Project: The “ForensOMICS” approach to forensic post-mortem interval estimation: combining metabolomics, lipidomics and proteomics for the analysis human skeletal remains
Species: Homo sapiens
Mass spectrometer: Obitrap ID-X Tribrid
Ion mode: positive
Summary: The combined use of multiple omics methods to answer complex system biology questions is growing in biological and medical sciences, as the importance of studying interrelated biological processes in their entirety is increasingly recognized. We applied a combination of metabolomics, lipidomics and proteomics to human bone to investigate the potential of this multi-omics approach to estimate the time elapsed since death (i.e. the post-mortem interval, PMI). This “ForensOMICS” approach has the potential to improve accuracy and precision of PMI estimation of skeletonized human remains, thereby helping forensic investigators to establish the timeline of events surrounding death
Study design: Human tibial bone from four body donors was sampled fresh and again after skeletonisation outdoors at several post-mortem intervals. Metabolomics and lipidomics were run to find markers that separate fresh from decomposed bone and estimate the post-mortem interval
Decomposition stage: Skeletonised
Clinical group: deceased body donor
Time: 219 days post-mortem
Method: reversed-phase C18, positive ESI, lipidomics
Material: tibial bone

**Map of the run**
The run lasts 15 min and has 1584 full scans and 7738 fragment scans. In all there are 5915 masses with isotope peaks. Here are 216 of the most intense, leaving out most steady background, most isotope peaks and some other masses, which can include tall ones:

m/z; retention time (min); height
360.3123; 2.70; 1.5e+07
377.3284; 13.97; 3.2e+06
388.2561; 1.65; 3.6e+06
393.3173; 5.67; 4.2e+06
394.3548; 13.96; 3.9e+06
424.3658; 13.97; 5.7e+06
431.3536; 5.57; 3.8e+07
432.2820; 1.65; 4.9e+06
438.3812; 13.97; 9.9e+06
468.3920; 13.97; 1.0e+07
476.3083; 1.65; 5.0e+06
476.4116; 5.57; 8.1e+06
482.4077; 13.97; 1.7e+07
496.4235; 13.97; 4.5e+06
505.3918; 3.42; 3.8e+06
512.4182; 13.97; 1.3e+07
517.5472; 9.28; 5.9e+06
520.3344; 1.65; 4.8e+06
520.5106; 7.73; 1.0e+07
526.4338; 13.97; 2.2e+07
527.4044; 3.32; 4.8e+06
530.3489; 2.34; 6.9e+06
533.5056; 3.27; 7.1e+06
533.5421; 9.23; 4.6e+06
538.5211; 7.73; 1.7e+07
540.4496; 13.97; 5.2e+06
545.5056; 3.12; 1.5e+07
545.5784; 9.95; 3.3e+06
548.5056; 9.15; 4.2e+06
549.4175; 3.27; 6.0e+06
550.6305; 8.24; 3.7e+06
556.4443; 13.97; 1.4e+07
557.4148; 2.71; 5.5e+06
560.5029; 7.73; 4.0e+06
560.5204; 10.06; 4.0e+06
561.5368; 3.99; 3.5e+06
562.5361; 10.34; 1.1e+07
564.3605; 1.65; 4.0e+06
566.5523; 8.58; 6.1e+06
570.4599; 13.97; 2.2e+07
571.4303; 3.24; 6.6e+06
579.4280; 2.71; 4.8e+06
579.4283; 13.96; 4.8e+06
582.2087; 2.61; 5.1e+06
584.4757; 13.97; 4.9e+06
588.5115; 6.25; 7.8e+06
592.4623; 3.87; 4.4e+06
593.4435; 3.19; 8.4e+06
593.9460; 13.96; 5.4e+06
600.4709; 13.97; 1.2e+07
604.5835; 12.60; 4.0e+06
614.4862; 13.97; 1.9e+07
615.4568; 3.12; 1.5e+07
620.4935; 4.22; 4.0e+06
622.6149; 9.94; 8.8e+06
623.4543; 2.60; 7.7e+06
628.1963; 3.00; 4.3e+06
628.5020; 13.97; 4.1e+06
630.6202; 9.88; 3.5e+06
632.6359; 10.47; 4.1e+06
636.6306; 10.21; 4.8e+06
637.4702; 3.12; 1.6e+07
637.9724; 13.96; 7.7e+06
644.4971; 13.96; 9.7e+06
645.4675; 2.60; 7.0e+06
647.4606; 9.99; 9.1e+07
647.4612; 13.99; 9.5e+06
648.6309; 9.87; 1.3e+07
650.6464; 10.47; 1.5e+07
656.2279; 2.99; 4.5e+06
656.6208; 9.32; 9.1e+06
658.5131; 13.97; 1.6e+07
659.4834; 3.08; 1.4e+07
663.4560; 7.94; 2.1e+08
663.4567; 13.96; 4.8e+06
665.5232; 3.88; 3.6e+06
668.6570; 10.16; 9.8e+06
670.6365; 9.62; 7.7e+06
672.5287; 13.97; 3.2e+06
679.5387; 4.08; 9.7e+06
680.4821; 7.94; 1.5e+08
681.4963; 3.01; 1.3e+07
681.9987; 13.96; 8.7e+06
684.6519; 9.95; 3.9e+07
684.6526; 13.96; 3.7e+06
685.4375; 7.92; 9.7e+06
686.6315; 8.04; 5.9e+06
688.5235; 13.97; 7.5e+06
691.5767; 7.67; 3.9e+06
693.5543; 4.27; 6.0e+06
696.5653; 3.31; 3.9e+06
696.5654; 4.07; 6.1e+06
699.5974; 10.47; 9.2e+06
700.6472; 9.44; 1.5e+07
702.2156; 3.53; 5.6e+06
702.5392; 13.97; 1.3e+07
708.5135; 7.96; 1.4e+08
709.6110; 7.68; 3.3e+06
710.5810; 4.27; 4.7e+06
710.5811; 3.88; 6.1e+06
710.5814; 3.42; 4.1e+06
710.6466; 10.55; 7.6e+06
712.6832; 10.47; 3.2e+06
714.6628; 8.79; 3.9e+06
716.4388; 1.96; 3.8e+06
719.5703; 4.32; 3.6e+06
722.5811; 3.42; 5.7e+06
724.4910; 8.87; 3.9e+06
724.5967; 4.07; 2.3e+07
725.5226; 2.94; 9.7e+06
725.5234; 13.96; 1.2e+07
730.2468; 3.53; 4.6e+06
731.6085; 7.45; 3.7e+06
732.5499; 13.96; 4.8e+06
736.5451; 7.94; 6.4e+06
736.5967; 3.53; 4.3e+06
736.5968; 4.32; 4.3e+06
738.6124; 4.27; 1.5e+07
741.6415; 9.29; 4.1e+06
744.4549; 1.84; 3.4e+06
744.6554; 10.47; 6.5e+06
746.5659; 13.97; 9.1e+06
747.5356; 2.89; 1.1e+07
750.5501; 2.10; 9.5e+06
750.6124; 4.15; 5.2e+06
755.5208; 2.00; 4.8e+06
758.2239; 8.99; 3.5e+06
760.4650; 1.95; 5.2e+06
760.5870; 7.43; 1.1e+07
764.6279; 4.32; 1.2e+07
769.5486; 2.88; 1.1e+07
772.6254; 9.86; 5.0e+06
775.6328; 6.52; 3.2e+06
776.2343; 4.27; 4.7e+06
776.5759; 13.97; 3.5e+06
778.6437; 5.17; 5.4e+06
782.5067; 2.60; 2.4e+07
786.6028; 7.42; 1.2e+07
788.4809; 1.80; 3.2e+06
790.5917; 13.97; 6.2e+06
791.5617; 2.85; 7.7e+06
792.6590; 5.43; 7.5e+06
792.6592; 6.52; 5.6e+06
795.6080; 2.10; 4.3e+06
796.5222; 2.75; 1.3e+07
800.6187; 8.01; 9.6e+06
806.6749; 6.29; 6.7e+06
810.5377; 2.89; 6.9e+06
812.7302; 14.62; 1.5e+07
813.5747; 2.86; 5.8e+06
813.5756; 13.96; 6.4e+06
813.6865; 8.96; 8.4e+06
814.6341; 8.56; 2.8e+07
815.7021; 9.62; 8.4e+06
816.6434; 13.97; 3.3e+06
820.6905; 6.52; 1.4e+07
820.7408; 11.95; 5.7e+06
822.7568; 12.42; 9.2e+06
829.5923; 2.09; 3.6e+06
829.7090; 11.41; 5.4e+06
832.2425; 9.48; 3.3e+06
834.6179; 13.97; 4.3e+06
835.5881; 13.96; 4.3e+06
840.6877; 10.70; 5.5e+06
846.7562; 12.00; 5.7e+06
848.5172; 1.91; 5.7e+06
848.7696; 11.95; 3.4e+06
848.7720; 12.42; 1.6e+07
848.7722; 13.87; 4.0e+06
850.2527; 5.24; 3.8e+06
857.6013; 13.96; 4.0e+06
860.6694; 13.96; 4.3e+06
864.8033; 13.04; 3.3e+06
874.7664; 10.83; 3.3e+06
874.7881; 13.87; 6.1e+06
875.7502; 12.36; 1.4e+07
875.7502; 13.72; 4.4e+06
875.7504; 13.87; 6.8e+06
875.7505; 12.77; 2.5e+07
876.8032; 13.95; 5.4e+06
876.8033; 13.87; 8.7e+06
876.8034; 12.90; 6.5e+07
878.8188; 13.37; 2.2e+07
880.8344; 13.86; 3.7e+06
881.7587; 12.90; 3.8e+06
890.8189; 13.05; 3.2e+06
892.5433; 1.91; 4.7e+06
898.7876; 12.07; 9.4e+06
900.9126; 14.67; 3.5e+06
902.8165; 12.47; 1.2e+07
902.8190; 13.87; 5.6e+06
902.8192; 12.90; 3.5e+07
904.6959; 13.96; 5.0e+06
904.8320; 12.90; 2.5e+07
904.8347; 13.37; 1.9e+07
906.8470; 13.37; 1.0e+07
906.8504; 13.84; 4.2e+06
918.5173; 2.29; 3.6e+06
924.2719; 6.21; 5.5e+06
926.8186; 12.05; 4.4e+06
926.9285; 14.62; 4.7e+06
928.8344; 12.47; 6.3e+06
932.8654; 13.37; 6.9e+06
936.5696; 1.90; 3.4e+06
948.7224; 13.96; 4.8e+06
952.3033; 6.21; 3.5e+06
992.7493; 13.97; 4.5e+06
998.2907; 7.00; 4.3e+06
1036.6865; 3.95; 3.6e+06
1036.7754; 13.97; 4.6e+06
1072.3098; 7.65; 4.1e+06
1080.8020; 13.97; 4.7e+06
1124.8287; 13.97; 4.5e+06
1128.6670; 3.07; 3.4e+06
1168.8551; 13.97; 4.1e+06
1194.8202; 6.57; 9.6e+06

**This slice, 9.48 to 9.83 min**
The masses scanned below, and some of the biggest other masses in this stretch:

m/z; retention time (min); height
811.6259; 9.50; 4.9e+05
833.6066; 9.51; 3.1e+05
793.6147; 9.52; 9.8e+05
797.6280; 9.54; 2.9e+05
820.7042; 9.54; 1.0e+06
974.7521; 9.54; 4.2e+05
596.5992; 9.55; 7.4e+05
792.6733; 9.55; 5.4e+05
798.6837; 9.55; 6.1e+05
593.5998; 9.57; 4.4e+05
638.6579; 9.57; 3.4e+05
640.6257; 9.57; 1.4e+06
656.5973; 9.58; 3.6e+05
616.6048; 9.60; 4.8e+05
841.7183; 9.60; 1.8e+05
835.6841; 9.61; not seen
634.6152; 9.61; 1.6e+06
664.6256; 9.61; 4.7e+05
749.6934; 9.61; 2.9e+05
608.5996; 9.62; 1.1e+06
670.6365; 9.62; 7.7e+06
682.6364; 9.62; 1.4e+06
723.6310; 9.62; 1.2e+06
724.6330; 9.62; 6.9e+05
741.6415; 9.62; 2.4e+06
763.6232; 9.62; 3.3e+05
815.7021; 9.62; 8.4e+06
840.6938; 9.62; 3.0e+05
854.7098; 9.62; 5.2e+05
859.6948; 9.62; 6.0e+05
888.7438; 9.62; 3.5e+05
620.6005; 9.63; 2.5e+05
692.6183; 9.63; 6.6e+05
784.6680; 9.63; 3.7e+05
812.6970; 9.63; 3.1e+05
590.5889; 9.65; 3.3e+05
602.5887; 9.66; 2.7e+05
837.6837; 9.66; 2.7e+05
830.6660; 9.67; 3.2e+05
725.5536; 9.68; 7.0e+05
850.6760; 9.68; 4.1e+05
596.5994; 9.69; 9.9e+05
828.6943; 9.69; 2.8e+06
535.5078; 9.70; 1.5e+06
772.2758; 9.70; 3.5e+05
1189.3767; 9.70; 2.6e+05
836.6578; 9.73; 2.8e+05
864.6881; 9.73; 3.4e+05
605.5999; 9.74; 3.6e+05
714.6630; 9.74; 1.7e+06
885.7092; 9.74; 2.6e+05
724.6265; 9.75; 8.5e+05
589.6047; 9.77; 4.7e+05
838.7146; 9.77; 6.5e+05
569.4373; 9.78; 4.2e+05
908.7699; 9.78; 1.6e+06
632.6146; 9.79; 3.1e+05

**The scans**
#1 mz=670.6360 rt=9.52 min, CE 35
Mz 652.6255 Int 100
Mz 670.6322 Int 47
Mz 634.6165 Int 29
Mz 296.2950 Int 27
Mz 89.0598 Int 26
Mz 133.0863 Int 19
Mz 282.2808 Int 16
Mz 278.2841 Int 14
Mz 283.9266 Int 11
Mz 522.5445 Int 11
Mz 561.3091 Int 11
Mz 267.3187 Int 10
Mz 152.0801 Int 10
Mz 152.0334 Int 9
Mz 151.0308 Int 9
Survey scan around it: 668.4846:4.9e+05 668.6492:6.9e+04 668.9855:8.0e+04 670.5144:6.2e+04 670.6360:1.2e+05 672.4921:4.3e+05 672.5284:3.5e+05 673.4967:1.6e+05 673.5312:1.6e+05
Probably Cer 41:0;O4, C41H83NO5, as [M+H]+.

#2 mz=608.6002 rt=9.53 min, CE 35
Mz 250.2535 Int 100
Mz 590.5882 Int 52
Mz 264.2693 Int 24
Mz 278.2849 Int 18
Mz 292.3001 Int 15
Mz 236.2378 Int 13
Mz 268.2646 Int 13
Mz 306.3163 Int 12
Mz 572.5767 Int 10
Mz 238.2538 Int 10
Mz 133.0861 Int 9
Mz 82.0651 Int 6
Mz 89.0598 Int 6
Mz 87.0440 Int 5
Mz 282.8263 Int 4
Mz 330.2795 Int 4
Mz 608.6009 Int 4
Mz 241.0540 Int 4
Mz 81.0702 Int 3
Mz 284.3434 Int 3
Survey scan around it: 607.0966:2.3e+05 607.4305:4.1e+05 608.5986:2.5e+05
Likely formula C39H77NO3 ([M+H]+, ion C39H78NO3+). Class: Sphingolipids.

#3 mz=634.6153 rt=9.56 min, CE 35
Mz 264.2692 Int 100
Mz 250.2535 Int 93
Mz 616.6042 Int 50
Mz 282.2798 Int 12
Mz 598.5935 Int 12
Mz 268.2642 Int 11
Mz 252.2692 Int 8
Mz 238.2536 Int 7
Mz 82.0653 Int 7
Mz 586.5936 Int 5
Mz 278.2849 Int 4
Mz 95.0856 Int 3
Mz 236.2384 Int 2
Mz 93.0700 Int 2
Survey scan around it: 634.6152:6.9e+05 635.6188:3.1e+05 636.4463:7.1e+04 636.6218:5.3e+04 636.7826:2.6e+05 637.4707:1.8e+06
Comes out with scan 1, and the two masses fit one molecule, C41H83NO5, as [M+H]+ there and [M+H-2H2O]+ here. From this scan alone: Lipid: Cer 41:2;O2 (C41H79NO3, [M+H]+). Sum composition; the individual chains are not resolved.

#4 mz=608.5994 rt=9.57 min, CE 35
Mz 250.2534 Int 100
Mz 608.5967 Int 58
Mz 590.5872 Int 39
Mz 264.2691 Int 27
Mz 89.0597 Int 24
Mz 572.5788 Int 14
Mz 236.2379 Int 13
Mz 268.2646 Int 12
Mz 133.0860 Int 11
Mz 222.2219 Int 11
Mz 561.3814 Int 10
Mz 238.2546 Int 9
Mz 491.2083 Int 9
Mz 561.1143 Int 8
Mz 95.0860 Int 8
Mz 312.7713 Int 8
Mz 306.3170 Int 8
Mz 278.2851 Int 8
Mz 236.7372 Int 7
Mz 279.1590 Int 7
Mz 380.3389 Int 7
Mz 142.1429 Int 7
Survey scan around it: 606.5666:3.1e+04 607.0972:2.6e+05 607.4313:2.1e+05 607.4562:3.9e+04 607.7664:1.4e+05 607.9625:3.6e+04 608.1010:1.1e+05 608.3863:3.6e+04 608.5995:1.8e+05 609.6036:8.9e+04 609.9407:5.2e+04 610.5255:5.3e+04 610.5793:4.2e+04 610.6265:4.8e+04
Likely formula C39H77NO3 ([M+H]+, ion C39H78NO3+). Class: Sphingolipids.

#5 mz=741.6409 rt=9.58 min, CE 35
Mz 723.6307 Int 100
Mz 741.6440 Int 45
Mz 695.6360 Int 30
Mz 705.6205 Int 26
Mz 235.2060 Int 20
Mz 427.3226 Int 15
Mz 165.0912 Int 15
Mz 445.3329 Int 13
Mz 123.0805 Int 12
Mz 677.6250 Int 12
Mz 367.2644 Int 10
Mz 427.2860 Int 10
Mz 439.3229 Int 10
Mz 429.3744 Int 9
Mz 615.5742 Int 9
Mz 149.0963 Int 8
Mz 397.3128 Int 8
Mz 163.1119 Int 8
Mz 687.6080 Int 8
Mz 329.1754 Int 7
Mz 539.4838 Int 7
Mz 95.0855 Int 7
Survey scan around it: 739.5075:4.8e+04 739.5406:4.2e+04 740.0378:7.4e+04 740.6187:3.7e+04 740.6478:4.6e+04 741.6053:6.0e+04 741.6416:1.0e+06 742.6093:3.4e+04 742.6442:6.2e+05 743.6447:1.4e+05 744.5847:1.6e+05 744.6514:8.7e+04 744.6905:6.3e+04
Best ion formula, uncertain: C48H85O5+.

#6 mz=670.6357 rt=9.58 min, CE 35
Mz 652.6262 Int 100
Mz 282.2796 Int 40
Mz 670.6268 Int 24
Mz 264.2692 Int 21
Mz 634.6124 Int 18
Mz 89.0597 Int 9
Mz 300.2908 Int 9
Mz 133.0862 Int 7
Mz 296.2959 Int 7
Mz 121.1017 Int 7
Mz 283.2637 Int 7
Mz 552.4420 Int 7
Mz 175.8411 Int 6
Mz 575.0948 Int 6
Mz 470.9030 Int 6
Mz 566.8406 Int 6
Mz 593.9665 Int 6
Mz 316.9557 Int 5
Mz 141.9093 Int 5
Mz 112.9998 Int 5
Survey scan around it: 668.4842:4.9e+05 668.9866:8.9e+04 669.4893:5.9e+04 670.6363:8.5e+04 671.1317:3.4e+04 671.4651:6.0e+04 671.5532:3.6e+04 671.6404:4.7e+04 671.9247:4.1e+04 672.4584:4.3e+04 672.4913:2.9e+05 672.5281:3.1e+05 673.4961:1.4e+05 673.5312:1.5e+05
Likely formula C41H83NO5 ([M+H]+, ion C41H84NO5+).

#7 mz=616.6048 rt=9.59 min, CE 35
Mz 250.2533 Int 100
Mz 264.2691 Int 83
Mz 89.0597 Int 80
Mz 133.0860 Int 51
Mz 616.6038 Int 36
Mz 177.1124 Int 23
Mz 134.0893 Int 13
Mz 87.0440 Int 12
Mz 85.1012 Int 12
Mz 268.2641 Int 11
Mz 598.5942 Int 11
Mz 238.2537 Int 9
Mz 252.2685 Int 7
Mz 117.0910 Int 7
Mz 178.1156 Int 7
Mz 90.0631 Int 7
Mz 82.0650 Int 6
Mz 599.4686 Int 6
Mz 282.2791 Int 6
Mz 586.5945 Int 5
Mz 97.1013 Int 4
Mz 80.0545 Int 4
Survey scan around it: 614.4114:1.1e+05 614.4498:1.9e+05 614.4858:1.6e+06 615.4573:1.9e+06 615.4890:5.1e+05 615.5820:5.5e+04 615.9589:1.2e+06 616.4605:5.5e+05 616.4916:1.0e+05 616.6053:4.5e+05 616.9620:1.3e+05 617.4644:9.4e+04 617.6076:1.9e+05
A weak lead: Cer 41:2;O2, C41H79NO3, [M+H-H2O]+. This scan alone may not settle the call. The spectrum may be mixed.

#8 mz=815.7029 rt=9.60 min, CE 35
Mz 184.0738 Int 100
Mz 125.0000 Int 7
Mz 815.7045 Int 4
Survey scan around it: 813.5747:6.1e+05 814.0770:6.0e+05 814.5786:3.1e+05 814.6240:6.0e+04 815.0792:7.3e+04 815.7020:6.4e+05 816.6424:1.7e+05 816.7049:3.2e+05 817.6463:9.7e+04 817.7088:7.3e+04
[M+H]+ of SM 42:1;O2, C47H95N2O6P.

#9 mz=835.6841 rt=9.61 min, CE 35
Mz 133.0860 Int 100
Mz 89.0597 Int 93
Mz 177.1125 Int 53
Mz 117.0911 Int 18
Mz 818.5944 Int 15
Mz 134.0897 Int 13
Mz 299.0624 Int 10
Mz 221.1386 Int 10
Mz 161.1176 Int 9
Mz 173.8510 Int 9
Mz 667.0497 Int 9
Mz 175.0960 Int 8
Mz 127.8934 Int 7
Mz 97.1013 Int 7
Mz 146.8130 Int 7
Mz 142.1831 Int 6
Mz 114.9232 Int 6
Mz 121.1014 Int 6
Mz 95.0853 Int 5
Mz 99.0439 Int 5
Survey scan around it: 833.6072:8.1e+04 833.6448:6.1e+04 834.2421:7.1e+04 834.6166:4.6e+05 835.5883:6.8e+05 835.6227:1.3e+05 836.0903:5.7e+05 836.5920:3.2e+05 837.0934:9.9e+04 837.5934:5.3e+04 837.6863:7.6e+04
By mass alone: 161.1176 C8H17O3+, 121.1014 C9H13+, 117.0911 C6H13O2+, 97.1013 C7H13+, 89.0597 C4H9O2+.

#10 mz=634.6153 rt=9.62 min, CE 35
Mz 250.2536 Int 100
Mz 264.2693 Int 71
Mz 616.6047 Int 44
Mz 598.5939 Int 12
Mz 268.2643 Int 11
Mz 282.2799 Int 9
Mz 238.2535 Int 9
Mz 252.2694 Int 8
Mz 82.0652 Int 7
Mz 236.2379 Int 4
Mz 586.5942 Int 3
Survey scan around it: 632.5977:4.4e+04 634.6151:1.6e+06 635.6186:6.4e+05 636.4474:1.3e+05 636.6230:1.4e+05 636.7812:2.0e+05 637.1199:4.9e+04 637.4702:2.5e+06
Comes out with scan 1, and the two masses fit one molecule, C41H83NO5, as [M+H]+ there and [M+H-2H2O]+ here. From this scan alone: Cer 41:2;O2, C41H79NO3, [M+H]+; ceramide by its class-specific fragments.

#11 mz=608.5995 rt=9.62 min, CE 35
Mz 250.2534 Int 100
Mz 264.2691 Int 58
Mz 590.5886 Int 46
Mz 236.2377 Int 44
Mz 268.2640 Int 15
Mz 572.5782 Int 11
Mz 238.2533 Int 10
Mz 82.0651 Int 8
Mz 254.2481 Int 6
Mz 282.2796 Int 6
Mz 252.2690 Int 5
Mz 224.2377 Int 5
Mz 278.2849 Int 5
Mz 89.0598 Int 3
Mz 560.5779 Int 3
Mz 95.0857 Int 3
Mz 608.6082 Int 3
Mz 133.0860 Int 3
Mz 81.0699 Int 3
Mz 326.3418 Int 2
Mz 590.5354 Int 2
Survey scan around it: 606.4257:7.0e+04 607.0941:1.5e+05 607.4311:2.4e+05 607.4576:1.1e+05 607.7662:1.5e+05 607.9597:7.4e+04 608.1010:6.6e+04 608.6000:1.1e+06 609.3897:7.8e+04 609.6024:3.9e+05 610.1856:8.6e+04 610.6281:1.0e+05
Fragments are those of a ceramide. Mass fits Cer 39:1;O2, C39H77NO3, as [M+H]+.

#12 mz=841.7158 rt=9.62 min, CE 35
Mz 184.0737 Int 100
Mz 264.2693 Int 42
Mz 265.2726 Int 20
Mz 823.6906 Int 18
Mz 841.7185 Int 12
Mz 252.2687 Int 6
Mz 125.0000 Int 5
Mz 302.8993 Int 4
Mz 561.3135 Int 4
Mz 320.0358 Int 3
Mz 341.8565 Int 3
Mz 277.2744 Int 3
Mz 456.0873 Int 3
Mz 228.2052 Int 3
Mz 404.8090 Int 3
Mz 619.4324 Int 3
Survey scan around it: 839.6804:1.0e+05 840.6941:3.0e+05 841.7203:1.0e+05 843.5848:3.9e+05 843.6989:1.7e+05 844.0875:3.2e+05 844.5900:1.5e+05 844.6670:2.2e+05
Level 3: SM 44:2;O2 | C49H97N2O6P | [M+H]+.

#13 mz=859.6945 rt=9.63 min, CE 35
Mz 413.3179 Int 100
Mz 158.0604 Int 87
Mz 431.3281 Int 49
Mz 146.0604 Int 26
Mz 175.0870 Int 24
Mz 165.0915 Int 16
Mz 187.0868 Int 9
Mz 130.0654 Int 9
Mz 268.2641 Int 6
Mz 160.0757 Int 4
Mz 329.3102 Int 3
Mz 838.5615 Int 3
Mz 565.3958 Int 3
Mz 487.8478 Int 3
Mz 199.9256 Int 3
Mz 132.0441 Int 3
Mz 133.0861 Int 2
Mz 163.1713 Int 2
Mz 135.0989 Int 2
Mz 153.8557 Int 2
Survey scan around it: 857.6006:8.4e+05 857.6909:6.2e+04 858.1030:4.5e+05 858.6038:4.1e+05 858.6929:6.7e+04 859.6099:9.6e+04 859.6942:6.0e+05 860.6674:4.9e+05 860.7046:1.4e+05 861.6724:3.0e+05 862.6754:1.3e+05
By mass alone: 165.0915 C10H13O2+, 130.0654 C9H8N+.

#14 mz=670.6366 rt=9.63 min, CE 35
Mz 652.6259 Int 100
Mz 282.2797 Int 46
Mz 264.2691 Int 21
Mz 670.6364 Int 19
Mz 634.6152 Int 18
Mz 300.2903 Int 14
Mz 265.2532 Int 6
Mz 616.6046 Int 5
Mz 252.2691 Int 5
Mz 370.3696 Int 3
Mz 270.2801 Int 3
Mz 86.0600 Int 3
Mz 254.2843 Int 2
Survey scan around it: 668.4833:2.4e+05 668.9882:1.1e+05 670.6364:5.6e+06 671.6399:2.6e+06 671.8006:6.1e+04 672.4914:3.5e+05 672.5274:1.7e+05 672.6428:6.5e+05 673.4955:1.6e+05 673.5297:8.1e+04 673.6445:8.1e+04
Likely formula C41H83NO5 ([M+H]+, ion C41H84NO5+).

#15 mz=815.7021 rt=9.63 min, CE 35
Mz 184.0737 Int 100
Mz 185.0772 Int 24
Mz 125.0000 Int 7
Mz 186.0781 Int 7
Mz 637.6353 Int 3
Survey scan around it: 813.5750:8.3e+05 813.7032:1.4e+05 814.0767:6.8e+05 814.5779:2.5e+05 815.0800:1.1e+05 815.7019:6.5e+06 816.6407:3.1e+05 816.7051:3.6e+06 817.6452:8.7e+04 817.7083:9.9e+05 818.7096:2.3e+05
[M+H]+ of SM 42:1;O2, C47H95N2O6P (rule-based lipid annotation).

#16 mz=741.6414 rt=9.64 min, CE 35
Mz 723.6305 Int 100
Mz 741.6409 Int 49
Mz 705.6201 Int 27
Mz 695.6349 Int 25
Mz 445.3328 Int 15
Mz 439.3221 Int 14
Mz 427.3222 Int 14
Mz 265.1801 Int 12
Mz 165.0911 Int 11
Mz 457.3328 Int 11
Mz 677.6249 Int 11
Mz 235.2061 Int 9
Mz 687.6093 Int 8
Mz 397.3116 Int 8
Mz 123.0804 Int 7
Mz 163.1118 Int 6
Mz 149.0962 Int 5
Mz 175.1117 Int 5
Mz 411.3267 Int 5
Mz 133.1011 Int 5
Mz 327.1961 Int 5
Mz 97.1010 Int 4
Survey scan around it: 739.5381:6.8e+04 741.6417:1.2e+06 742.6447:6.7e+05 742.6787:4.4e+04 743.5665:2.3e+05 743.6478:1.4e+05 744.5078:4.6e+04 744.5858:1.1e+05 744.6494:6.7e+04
Best ion formula, uncertain: C48H85O5+.

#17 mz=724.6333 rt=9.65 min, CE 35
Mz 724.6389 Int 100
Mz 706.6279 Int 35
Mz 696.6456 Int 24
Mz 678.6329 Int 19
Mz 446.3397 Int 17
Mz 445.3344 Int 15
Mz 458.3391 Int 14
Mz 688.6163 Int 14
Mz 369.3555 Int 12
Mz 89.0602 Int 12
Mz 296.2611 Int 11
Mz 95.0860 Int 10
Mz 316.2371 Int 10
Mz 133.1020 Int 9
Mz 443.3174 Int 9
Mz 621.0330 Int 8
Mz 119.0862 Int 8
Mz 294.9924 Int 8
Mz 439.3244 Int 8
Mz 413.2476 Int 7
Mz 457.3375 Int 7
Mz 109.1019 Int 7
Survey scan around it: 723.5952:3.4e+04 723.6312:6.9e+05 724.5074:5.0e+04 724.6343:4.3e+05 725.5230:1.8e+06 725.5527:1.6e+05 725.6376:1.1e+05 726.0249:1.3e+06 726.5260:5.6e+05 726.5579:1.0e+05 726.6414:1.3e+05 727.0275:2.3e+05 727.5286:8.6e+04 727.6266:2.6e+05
Best ion formula, uncertain: C48H83O4+. The selected precursor is its M+1 isotope peak.

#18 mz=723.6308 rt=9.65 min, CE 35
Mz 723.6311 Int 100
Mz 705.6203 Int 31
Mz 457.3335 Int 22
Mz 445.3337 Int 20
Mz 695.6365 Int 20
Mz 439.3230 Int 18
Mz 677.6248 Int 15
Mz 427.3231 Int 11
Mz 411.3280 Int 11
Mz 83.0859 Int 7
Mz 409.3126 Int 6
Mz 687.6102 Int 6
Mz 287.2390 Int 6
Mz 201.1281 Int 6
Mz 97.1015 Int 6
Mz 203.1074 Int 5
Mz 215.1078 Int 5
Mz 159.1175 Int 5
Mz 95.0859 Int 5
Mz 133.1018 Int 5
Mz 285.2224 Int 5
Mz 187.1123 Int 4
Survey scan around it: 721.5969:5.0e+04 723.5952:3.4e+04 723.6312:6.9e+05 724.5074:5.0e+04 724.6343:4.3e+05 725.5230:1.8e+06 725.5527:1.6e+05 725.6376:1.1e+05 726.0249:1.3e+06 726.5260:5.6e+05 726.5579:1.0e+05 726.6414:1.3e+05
Appears at about the same time as scan 5, and together they fit one molecule, C48H84O5, as [M+H]+ there and [M+H-H2O]+ here. That would make the ion C48H83O4+.

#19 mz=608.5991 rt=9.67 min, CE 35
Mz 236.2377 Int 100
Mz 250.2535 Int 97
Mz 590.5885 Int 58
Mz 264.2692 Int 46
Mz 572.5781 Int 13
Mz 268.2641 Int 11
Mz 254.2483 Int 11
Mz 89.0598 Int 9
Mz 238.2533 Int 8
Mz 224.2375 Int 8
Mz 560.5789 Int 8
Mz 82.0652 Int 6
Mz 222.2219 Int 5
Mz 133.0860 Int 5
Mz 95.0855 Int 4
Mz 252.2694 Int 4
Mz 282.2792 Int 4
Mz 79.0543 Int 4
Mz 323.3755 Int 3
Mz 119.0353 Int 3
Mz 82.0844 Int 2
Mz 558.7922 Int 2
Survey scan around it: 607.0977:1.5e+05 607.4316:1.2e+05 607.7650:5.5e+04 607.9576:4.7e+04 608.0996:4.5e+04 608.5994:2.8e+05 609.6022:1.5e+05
ceramide; Cer 39:1;O2; C39H77NO3; [M+H]+.

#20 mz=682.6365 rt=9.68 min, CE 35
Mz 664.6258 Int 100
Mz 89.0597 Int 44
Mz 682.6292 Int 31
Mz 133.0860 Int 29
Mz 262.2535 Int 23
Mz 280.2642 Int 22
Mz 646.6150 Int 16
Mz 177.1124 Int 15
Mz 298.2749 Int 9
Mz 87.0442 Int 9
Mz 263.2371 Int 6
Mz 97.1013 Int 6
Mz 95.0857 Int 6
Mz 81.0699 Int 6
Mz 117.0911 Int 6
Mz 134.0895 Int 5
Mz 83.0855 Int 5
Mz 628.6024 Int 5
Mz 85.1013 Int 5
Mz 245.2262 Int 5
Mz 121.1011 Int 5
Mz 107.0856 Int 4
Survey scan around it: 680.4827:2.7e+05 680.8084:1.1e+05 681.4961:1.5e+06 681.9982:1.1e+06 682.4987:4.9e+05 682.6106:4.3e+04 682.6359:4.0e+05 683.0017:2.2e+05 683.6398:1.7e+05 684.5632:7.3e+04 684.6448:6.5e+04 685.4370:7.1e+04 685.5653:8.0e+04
Likely formula C42H83NO5 ([M+H]+, ion C42H84NO5+). Class: Sphingolipids.

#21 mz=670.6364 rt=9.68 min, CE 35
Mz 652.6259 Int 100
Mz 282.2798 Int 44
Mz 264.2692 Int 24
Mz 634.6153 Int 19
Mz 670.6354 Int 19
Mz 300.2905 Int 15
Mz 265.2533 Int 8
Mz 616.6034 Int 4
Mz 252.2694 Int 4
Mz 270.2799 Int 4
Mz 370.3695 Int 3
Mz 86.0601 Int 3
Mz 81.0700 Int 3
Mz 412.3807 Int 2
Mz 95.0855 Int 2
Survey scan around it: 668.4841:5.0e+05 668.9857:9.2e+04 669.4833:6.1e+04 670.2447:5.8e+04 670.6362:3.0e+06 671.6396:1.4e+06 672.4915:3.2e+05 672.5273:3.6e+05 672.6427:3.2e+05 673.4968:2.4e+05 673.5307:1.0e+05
Likely formula C41H83NO5 ([M+H]+, ion C41H84NO5+).

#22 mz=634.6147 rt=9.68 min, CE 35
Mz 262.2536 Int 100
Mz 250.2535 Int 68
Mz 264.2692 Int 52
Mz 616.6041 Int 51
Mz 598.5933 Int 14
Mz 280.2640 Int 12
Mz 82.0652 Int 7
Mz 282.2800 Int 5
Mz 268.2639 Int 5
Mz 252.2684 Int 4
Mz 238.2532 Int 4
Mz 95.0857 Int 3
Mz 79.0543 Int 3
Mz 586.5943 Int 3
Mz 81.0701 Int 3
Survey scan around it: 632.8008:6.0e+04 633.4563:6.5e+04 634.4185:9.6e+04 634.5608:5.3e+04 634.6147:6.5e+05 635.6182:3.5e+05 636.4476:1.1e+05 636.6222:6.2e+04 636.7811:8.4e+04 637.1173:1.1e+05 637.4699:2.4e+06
Appears at about the same time as scan 1, and the two masses fit one molecule, C41H83NO5, as [M+H]+ there and [M+H-2H2O]+ here. Without that clue: Level 3: Cer 41:2;O2 | C41H79NO3 | [M+H]+.

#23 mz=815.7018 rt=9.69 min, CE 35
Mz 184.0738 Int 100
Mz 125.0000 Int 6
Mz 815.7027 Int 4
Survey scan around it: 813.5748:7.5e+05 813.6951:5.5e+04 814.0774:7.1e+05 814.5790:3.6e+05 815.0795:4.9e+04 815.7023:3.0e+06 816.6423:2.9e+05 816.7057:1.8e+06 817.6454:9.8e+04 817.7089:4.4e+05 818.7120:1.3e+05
Likely formula C47H95N2O6P ([M+H]+, ion C47H96N2O6P+). Class: Sphingolipids.

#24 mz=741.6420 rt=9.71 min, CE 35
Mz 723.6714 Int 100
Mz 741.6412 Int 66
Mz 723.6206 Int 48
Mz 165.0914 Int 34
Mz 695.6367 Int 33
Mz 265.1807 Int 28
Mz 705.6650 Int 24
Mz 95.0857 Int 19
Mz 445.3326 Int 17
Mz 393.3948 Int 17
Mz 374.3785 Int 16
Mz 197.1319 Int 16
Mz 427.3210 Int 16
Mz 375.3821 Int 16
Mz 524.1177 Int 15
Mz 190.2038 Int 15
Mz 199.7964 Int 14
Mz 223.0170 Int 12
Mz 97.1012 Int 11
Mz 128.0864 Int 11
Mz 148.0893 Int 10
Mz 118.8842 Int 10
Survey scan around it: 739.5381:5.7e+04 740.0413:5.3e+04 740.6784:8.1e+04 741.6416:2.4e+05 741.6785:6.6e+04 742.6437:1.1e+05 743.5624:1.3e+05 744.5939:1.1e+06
Neutral losses: HCl to 705.6650, CH2O2 to 695.6367. By mass alone: 165.0914 C10H13O2+, 97.1012 C7H13+, 95.0857 C7H11+.

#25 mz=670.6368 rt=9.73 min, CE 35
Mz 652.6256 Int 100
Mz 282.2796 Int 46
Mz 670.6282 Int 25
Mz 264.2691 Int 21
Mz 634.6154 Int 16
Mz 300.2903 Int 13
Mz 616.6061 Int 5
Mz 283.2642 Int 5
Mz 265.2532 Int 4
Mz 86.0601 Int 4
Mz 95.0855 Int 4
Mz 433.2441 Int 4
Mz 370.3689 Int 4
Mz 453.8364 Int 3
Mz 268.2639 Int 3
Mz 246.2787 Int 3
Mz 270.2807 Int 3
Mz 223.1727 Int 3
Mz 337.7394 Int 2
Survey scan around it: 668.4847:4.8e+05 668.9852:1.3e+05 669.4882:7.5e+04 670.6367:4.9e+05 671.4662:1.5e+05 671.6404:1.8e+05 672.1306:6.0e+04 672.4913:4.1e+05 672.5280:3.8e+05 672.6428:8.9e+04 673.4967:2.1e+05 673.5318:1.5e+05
Likely formula C41H83NO5 ([M+H]+, ion C41H84NO5+).

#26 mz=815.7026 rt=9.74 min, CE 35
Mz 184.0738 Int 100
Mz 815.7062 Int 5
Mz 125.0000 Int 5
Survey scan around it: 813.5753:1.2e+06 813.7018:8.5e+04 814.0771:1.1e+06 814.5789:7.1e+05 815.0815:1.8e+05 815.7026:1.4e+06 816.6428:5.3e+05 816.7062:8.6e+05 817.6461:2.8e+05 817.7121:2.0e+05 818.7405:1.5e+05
Likely formula C47H95N2O6P ([M+H]+, ion C47H96N2O6P+). Class: Sphingolipids.

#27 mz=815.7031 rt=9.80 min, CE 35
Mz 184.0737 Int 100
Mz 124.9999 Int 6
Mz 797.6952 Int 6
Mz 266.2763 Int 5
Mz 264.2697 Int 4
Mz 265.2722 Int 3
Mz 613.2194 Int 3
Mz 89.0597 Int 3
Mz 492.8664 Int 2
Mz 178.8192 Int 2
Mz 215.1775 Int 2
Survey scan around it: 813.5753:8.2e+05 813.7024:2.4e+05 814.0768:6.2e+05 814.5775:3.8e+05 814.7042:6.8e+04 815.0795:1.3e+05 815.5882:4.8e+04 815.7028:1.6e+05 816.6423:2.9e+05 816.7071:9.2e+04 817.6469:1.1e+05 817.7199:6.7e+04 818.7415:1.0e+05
Likely formula C47H95N2O6P ([M+H]+, ion C47H96N2O6P+). Class: Sphingolipids.

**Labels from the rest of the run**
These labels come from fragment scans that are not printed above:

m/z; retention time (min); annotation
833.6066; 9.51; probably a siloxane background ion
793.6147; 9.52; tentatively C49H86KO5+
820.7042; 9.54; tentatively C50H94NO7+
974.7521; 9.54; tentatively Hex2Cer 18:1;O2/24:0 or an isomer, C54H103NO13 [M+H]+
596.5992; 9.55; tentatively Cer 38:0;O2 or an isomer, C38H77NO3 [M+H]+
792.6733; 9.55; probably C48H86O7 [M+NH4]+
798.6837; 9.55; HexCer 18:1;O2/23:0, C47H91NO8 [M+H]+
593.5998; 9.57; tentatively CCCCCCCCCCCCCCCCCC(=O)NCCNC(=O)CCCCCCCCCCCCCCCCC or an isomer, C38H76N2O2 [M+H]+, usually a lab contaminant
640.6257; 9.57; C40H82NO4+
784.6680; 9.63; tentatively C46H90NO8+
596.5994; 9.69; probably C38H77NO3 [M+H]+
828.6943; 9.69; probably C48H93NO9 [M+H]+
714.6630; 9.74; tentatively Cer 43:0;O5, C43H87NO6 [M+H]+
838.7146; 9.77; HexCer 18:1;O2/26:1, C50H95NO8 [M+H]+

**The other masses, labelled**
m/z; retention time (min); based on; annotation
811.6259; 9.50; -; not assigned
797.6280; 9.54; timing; probably [M+Na]+ of the molecule that gives 792.6733 (C48H86O7)
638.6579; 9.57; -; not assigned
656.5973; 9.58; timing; probably [M+Na]+ of the molecule that gives 616.6048 (tentatively Cer 41:2;O2)
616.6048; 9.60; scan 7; tentatively Cer 41:2;O2, C41H79NO3 [M+H-H2O]+ (the spectrum may be mixed)
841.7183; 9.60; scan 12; SM 44:2;O2, C49H97N2O6P [M+H]+
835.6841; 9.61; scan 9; not assigned
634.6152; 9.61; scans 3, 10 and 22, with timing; Cer 41:2;O2, C41H79NO3 [M+H]+, though it may just be [M+H-2H2O]+ of the molecule that gives 670.6365 (likely Cer 41:0;O4)
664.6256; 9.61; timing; probably [M+H-H2O]+ of the molecule that gives 682.6364 (C42H83NO5)
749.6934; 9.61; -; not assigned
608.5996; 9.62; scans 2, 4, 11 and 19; Cer 39:1;O2, C39H77NO3 [M+H]+
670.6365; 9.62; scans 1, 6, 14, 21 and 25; likely Cer 41:0;O4, C41H83NO5 [M+H]+
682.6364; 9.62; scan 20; probably C42H83NO5 [M+H]+
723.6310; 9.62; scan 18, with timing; probably [M+H-H2O]+ of the molecule that gives 741.6415 (tentatively C48H84O5)
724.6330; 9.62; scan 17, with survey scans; probably an isotope peak of 723.6310
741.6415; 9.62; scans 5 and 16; tentatively C48H85O5+, which with 763.6232 and 723.6310 fits [M+H]+ of C48H84O5
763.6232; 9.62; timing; probably [M+Na]+ of the molecule that gives 741.6415 (tentatively C48H84O5)
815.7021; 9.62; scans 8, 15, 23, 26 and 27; SM 42:1;O2, C47H95N2O6P [M+H]+
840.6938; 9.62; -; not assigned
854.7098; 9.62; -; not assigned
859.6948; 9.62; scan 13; not assigned
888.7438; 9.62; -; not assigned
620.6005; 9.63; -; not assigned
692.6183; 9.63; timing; probably [M+Na]+ of the molecule that gives 670.6365 (likely Cer 41:0;O4)
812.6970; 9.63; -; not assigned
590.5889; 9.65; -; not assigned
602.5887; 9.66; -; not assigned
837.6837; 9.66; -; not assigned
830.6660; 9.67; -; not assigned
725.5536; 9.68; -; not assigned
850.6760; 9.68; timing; probably [M+Na]+ of the molecule that gives 828.6943 (C48H93NO9)
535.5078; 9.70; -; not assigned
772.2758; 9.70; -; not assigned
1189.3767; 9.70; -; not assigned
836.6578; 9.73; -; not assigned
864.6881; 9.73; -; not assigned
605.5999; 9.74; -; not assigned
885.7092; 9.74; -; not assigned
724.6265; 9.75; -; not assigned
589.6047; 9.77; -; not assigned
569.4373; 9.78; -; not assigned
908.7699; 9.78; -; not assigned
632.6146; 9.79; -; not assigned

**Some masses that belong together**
- At 9.55 min, 2 masses probably come from one molecule, C48H86O7: 792.6733 [M+NH4]+ and 797.6280 [M+Na]+.
- At 9.60 min, 2 masses probably come from one molecule, tentatively Cer 41:2;O2 (C41H79NO3): 616.6048 [M+H-H2O]+ and 656.5973 [M+Na]+.
- At 9.62 min, 2 masses probably come from one molecule, likely Cer 41:0;O4 (C41H83NO5): 670.6365 [M+H]+ and 692.6183 [M+Na]+.
- At 9.62 min, 2 masses probably come from one molecule, C42H83NO5: 682.6364 [M+H]+ and 664.6256 [M+H-H2O]+.
- At 9.62 min, 3 masses probably come from one molecule, C48H84O5: 741.6415 [M+H]+, 763.6232 [M+Na]+ and 723.6310 [M+H-H2O]+.
- At 9.69 min, 2 masses probably come from one molecule, C48H93NO9: 828.6943 [M+H]+ and 850.6760 [M+Na]+.